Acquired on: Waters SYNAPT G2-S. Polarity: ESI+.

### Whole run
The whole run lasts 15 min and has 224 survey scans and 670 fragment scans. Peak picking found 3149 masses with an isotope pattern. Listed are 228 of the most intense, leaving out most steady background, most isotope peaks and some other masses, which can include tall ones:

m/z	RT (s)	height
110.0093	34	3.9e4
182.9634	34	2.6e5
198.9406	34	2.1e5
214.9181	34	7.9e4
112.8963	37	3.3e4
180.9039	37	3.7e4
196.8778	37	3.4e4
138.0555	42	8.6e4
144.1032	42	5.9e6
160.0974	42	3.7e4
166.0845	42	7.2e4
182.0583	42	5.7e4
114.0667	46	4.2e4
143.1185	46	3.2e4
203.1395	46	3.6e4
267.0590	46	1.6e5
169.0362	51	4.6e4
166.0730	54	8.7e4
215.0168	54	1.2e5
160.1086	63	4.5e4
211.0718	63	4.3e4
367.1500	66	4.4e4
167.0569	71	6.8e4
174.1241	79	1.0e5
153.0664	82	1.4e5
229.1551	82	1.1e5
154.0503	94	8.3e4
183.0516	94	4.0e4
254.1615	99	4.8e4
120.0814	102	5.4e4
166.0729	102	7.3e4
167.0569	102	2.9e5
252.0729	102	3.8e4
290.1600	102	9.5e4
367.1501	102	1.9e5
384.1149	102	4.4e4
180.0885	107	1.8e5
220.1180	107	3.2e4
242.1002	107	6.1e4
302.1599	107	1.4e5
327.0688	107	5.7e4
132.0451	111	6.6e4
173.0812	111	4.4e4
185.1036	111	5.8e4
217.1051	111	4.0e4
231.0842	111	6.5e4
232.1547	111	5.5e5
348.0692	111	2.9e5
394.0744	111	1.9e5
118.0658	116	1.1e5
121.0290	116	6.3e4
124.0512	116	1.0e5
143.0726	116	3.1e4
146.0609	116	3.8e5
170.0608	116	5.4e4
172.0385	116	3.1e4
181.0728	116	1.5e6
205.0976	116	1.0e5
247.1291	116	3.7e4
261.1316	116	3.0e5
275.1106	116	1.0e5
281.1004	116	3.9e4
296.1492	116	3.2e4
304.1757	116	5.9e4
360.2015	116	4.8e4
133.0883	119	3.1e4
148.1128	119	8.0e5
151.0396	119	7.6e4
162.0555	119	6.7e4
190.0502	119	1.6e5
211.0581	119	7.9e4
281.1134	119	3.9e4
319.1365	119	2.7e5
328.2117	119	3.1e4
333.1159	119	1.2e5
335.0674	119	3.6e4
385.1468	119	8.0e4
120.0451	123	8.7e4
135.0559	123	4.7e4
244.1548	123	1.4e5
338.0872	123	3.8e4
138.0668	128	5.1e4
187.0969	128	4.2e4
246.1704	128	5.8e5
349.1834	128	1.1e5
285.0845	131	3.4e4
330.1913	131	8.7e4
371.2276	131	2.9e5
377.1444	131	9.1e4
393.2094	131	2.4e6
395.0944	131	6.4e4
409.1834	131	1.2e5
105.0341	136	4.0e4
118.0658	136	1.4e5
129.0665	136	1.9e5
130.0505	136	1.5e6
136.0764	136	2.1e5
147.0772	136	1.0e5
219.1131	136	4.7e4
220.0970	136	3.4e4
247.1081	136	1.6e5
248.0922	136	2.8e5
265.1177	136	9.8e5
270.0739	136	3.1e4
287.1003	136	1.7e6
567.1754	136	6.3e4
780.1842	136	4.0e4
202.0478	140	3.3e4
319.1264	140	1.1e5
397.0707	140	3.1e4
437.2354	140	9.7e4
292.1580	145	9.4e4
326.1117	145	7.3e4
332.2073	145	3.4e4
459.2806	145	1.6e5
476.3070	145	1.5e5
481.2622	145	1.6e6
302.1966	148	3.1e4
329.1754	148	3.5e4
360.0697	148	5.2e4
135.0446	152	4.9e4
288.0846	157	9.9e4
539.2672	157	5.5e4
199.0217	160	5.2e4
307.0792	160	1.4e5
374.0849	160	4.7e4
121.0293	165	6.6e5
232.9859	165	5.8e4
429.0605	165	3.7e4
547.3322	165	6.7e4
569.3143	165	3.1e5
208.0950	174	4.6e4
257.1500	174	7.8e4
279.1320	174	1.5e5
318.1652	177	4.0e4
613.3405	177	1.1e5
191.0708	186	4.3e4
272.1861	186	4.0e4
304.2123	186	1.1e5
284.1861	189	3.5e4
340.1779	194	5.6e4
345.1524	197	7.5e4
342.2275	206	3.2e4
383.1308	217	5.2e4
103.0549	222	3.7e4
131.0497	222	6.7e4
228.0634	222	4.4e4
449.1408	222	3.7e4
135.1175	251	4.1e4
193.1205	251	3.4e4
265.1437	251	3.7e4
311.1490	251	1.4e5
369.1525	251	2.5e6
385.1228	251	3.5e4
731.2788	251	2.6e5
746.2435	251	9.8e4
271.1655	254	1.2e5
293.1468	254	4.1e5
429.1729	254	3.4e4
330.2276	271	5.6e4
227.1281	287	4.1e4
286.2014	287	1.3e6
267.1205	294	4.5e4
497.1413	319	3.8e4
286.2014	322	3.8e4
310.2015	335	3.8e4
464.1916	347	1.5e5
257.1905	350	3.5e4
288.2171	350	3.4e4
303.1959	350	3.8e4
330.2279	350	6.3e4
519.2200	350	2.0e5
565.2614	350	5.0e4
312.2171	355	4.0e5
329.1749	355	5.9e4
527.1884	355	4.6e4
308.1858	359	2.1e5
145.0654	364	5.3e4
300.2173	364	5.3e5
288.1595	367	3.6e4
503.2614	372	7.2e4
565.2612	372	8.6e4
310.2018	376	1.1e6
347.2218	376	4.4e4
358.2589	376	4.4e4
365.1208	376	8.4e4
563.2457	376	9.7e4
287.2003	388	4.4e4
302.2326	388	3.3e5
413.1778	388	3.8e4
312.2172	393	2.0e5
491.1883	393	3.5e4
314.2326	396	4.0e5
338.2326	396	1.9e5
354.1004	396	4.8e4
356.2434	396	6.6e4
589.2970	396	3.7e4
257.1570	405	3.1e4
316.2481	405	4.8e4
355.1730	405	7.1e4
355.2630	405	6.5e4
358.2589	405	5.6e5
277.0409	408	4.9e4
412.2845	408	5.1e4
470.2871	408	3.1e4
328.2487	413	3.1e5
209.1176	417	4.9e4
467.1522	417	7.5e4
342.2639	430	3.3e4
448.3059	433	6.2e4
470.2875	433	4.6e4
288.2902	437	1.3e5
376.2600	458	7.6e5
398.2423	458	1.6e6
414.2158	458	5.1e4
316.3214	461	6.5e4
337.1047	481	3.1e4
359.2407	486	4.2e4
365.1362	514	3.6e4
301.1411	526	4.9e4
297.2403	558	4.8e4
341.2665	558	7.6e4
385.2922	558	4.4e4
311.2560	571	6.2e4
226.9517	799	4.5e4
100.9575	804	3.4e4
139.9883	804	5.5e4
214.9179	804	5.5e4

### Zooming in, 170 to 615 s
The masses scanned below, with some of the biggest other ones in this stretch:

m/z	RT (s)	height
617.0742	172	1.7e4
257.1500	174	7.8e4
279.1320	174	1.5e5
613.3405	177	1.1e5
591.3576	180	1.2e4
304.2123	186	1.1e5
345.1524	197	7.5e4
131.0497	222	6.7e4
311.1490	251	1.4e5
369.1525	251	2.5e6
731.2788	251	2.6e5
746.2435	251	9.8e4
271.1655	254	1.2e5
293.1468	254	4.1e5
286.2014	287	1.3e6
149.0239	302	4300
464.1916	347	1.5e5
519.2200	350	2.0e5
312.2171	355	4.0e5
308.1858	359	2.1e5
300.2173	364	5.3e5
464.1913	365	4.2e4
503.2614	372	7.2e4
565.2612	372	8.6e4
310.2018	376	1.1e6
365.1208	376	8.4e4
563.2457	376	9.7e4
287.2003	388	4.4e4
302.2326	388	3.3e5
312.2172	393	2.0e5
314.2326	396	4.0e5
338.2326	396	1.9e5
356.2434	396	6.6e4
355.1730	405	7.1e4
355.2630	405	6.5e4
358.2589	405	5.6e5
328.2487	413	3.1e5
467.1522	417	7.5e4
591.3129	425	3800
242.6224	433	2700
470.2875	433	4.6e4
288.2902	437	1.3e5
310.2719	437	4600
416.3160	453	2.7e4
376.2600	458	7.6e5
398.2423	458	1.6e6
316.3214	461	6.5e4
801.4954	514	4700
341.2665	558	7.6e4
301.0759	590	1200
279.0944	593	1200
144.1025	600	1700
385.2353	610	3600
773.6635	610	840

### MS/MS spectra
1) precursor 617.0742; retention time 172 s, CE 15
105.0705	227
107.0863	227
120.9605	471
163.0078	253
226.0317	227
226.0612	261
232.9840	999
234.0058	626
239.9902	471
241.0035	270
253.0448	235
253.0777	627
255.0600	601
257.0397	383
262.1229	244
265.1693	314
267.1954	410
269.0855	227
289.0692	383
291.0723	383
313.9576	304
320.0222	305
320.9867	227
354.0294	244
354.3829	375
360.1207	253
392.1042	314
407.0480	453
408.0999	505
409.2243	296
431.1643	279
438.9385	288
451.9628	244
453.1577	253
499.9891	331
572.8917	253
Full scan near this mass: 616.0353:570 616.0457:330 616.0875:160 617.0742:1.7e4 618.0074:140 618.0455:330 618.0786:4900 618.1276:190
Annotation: By mass alone: 107.0863 C8H11+, 105.0705 C8H9+.

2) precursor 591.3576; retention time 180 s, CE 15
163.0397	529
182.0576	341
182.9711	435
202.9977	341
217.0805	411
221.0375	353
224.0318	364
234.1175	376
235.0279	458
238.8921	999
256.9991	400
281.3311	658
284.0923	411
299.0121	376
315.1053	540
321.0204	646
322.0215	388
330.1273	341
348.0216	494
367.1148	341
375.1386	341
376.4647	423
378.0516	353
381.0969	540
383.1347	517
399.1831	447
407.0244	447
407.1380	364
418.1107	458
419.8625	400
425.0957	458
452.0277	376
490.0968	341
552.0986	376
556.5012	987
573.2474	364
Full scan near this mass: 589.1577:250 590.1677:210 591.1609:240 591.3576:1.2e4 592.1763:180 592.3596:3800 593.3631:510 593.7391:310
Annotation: Ion formula probably C26H55O14+. Another ion of the same compound would help confirm this. Some main peaks are unassigned, so the spectrum may be mixed.

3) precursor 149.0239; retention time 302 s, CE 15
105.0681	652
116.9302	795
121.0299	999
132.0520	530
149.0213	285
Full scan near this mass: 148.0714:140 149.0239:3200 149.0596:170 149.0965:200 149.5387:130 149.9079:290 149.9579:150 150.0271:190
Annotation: Ion formula probably C8H5O3+. Possibly formed in the source. Some main peaks are unassigned, so the spectrum may be mixed.

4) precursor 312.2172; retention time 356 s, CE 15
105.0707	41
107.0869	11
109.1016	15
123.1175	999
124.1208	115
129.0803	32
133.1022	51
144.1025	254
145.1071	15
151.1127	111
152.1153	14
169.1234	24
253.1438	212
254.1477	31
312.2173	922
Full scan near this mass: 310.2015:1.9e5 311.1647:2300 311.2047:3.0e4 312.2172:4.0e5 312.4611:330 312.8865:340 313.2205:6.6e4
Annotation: The ion is C17H30NO4+. Estimated probability 0.93.
Annotated peaks: 105.0707 C8H9+; 123.1175 C9H15+; 133.1022 C10H13+; 144.1025 C7H14NO2+; 151.1127 C10H15O+; 253.1438 C14H21O4+ (loss of C3H9N); 312.2173 precursor
Chance of each structure for C17H29NO4 [M+H]+: 23% CC(C)=CCCC(C)=CC(=O)OC(CC(=O)[O-])C[N+](C)(C)C; 77% something else

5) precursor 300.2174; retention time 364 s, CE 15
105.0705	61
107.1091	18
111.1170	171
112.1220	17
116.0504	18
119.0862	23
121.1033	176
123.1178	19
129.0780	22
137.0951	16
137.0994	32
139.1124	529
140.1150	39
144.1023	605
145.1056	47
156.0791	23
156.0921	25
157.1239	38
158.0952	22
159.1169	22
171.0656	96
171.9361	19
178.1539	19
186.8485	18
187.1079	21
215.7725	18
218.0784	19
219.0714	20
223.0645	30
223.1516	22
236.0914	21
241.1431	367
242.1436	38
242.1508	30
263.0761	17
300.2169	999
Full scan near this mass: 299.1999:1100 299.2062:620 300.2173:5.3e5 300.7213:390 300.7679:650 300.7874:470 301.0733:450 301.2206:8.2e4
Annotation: The ion is C16H30NO4+. Estimated probability 1.00. Class: Fatty Acyls.
Annotated peaks: 105.0705 C8H9+; 111.1170 C8H15+; 139.1124 C9H15O+; 144.1023 C7H14NO2+; 171.0656 C8H11O4+; 241.1431 C13H21O4+ (loss of C3H9N); 300.2169 precursor

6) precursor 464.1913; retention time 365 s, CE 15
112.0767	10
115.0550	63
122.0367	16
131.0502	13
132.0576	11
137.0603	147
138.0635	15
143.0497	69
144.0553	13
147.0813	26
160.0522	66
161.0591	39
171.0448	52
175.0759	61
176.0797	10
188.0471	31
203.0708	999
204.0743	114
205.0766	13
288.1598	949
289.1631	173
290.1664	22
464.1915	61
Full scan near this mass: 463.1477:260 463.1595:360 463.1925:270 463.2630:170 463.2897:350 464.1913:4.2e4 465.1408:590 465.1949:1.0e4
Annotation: C23H30NO9+; most likely C23H29NO9 as [M+H]+. No structure assigned. Estimated probability 0.96. Class: Organooxygen compounds.
Annotated peaks: 115.0550 C9H7+; 137.0603 C8H9O2+; 143.0497 C10H7O+; 171.0448 C11H7O2+; 175.0759 C11H11O2+; 203.0708 C12H11O3+; 288.1598 C17H22NO3+; 464.1915 precursor
Chance of each structure for C23H29NO9 [M+H]+: 21% COc1cc(C=CC=CC(=O)N2CCCCC2)ccc1OC1OC(C(=O)O)C(O)C(O)C1O (in silico); 3% COc1ccc(C=CC=CC(=O)N2CCCCC2)cc1OC1OC(C(=O)O)C(O)C(O)C1O (in silico); 76% something else

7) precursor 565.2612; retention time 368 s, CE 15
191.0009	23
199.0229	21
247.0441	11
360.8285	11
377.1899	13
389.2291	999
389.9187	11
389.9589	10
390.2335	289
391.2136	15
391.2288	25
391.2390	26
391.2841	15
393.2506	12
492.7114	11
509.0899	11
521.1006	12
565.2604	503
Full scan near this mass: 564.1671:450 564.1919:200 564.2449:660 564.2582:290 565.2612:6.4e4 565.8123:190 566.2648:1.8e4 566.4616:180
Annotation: C27H42NaO11+; most likely C27H42O11 as [M+Na]+. No structure assigned. Estimated probability 0.99. Class: Steroids and steroid derivatives.
Annotated peaks: 389.2291 C21H34NaO5+; 565.2604 precursor
Chance of each structure for C27H42O11 [M+Na]+: 21% Cortolone-3-glucuronide, CC12CC(OC3OC(C(=O)O)C(O)C(O)C3O)CCC1CCC1C2C(=O)CC2(C)C1CCC2(O)C(O)CO; 11% CC12CCC(O)CC1CCC1C2C(O)CC2(C)C1CCC2(O)C(=O)COC1OC(C(=O)O)C(O)C(O)C1O; 8% CC12CCC(OC3OC(C(=O)O)C(O)C(O)C3O)CC1CCC1C2C(O)CC2(C)C1CCC2(O)C(=O)CO; 5% CC12CC(=O)C(OC3OC(C(=O)O)C(O)C(O)C3O)CC1CCC1C2C(O)CC2(C)C1CCC2(O)CCO; 55% something else

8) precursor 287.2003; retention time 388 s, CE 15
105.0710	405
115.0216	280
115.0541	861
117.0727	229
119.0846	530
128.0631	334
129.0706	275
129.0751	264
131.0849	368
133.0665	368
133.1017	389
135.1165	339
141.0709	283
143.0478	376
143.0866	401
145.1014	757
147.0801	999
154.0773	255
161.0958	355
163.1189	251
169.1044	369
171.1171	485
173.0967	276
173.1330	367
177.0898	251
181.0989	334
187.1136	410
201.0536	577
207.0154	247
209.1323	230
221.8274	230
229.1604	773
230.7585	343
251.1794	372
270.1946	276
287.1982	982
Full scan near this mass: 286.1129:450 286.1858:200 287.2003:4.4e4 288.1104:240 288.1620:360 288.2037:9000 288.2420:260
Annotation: The ion is C19H27O2+. Estimated probability 0.99.
Annotated peaks: 105.0710 C8H9+; 115.0541 C9H7+; 119.0846 C9H11+; 129.0706 C10H9+; 131.0849 C10H11+; 133.1017 C10H13+; 135.1165 C10H15+; 141.0709 C11H9+; 143.0866 C11H11+; 145.1014 C11H13+; 147.0801 C10H11O+; 161.0958 C11H13O+; 171.1171 C13H15+; 173.0967 C12H13O+; 173.1330 C13H17+; 177.0898 C11H13O2+; 187.1136 C13H15O+; 209.1323 C16H17+; 229.1604 C16H21O+ (loss of C3H6O); 251.1794 C19H23+ (loss of 2 H2O); 287.1982 precursor

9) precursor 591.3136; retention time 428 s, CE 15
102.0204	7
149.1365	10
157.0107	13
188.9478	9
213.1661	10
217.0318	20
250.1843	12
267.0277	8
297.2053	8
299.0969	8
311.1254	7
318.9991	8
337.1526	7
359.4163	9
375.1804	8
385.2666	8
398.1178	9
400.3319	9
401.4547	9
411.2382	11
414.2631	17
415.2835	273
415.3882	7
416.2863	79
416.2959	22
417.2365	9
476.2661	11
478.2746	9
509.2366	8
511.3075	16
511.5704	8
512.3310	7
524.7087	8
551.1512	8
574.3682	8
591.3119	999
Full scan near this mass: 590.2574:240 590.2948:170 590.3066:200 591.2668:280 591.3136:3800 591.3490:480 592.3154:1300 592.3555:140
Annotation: C30H48NaO10+; most likely C30H48O10 as [M+Na]+. No structure assigned. Estimated probability 0.95. Class: Steroids and steroid derivatives.
Annotated peaks: 157.0107 C4H6NaO5+; 217.0318 C6H10NaO7+; 511.3075 C29H44NaO6+ (loss of CH4O4); 591.3119 precursor
Chance of each structure for C30H48O10 [M+Na]+: 7% hyodeoxycholate 6-O-(beta-glucuronate), CC(CCC(=O)O)C1CCC2C3CC(OC4OC(C(=O)O)C(O)C(O)C4O)C4CC(O)CCC4(C)C3CCC12C; 5% CC(CCC(=O)O)C1CCC2C3C(O)CC4CC(OC5OC(C(=O)O)C(O)C(O)C5O)CCC4(C)C3CCC12C; 5% chenodeoxycholoyl-24-O-(beta-glucuronate), CC(CCC(=O)OC1OC(C(=O)O)C(O)C(O)C1O)C1CCC2C3C(O)CC4CC(O)CCC4(C)C3CCC12C; 5% deoxycholic acid 3-glucuronide, CC(CCC(=O)O)C1CCC2C3CCC4CC(OC5OC(C(=O)O)C(O)C(O)C5O)CCC4(C)C3CC(O)C12C; 78% something else

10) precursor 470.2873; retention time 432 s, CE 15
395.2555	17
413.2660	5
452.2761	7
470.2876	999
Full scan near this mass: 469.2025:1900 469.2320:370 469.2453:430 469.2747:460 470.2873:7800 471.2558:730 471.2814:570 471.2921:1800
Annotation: C26H41NNaO5+; most likely C26H41NO5 as [M+Na]+. No structure assigned. Estimated probability 0.98. Class: Steroids and steroid derivatives.
Annotated peaks: 395.2555 C24H36NaO3+ (loss of C2H5NO2); 452.2761 C26H39NNaO4+ (loss of H2O); 470.2876 precursor
Chance of each structure for C26H41NO5 [M+Na]+: 14% CC(CCC(=O)NCC(=O)O)C1CCC2C3CCC4CC(=O)CCC4(C)C3CC(O)C12C (in silico); 86% something else

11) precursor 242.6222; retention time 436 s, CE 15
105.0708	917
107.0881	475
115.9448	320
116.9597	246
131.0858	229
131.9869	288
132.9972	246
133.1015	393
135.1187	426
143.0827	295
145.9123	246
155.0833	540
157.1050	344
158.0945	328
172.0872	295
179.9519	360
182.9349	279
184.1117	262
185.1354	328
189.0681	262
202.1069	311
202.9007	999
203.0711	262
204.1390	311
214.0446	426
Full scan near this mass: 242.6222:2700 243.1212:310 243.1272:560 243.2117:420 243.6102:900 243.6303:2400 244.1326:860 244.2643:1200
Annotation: Not annotated. The spectrum may be mixed.

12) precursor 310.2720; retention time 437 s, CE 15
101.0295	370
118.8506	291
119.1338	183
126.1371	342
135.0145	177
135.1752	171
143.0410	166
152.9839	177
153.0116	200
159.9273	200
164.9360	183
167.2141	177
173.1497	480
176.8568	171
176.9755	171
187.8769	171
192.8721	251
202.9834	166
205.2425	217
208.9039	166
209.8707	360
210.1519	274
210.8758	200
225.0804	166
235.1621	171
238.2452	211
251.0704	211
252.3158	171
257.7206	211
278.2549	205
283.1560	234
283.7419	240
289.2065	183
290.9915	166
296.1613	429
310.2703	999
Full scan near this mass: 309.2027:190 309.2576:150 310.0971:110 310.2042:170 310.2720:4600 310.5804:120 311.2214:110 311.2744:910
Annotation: Ion formula probably C17H37NNaO2+. Another ion of the same compound would help confirm this. Some main peaks are unassigned, so the spectrum may be mixed.

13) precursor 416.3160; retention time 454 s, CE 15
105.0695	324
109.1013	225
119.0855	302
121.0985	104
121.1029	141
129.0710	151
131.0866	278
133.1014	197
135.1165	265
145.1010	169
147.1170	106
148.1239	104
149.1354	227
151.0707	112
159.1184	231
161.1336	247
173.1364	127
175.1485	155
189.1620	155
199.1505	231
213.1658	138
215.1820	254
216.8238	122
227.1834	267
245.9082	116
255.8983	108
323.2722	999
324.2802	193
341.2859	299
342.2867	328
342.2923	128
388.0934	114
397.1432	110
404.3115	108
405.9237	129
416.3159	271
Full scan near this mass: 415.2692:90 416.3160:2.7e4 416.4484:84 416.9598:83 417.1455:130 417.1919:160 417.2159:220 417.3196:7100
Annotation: The ion is C26H42NO3+. Estimated probability 1.00. Class: Steroids and steroid derivatives.
Annotated peaks: 105.0695 C8H9+; 109.1013 C8H13+; 119.0855 C9H11+; 129.0710 C10H9+; 131.0866 C10H11+; 133.1014 C10H13+; 135.1165 C10H15+; 145.1010 C11H13+; 147.1170 C11H15+; 161.1336 C12H17+; 175.1485 C13H19+; 213.1658 C16H21+; 323.2722 C24H35+ (loss of C2H7NO3); 341.2859 C24H37O+ (loss of C2H5NO2); 416.3159 precursor

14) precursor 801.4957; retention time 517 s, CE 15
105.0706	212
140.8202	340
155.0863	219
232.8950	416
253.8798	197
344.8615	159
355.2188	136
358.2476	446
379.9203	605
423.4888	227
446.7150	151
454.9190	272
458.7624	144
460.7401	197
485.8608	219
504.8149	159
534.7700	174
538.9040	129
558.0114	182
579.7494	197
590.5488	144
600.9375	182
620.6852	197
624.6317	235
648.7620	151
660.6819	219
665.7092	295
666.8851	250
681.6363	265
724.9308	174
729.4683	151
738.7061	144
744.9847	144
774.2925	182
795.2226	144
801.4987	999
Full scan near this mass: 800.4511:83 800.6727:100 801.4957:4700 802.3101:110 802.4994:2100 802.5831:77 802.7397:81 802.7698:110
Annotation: By mass alone: 155.0863 C12H11+, 105.0706 C8H9+.

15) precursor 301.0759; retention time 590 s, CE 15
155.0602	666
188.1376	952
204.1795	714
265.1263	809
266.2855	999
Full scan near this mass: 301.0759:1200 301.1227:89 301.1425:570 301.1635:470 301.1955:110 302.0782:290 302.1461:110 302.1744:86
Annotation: The ion is C18H15NaOP+. Another ion of the same compound would help confirm this. The spectrum may be mixed.

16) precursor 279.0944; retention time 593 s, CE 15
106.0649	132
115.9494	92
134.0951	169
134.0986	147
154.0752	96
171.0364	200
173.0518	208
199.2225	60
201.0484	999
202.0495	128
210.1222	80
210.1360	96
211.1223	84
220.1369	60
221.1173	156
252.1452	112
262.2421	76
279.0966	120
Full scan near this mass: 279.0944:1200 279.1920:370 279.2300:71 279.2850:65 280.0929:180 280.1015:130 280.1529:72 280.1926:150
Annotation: Likely Triphenylphosphine oxide, O=P(c1ccccc1)(c1ccccc1)c1ccccc1 (C18H15OP, [M+H]+). Some main peaks are unassigned, so the spectrum may be mixed.

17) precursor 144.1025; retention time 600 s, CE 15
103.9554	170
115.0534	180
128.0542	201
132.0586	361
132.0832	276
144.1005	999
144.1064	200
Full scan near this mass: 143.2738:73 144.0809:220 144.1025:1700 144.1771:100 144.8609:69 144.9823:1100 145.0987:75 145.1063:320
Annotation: Ion formula probably C7H14NO2+.

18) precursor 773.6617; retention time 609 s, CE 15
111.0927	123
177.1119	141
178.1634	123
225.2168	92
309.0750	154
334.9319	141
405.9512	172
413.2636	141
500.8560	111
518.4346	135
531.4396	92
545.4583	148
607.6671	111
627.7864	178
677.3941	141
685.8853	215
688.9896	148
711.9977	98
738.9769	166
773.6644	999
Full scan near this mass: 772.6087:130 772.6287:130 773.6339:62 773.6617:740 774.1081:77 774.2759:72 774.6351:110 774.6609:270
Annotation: Ion formula probably C47H90NaO6+. Another ion of the same compound would help confirm this.

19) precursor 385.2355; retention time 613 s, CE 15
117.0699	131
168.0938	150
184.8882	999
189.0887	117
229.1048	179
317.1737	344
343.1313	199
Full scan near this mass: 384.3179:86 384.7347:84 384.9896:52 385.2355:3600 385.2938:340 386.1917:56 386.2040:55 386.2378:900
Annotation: Losses from the precursor: C5H8 to 317.1737. By mass alone: 117.0699 C9H9+.

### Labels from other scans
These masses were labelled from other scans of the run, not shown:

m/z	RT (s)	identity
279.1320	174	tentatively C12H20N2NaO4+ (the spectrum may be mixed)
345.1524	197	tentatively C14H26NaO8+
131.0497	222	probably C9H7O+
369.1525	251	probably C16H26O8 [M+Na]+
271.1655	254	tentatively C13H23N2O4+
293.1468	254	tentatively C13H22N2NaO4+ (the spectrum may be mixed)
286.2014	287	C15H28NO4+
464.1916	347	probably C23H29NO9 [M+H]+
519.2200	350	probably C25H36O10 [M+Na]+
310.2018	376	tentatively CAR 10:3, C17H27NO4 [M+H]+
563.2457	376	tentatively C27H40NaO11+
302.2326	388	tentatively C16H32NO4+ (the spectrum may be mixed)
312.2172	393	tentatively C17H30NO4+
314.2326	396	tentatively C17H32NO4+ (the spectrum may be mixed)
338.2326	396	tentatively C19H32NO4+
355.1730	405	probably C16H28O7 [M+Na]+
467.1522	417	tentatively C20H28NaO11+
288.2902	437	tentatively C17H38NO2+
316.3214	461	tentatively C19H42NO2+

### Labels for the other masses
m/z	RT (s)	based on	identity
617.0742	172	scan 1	unlabelled
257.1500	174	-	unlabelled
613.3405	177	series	probably a PEG-type polymer or detergent, in a series with steps of C2H4O
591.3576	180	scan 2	tentatively C26H55O14+ (the spectrum may be mixed)
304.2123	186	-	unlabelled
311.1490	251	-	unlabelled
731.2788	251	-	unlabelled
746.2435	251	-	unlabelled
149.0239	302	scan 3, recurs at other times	tentatively C8H5O3+ (the spectrum may be mixed) (perhaps background, or a peak's tail)
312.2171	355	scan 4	C17H30NO4+
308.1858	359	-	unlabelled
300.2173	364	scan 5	C16H30NO4+
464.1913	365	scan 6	probably C23H29NO9 [M+H]+
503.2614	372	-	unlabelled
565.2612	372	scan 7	probably C27H42O11 [M+Na]+
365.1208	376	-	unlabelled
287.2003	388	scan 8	C19H27O2+
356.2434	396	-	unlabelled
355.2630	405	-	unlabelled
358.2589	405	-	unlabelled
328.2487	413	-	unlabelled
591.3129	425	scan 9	probably C30H48O10 [M+Na]+
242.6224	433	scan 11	unlabelled
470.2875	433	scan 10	probably C26H41NO5 [M+Na]+
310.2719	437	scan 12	tentatively C17H37NNaO2+ (the spectrum may be mixed)
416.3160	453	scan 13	C26H42NO3+
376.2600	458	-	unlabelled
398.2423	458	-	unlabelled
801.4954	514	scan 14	unlabelled
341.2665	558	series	probably a PEG-type polymer or detergent, in a series with steps of C2H4O
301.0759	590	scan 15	probably C18H15NaOP+ (the spectrum may be mixed)
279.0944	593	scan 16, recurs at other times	likely Triphenylphosphine oxide, C18H15OP [M+H]+ (the spectrum may be mixed), usually a lab contaminant (perhaps background, or a peak's tail)
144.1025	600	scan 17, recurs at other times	tentatively C7H14NO2+ (perhaps background, or a peak's tail)
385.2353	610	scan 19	unlabelled
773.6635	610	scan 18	tentatively C47H90NaO6+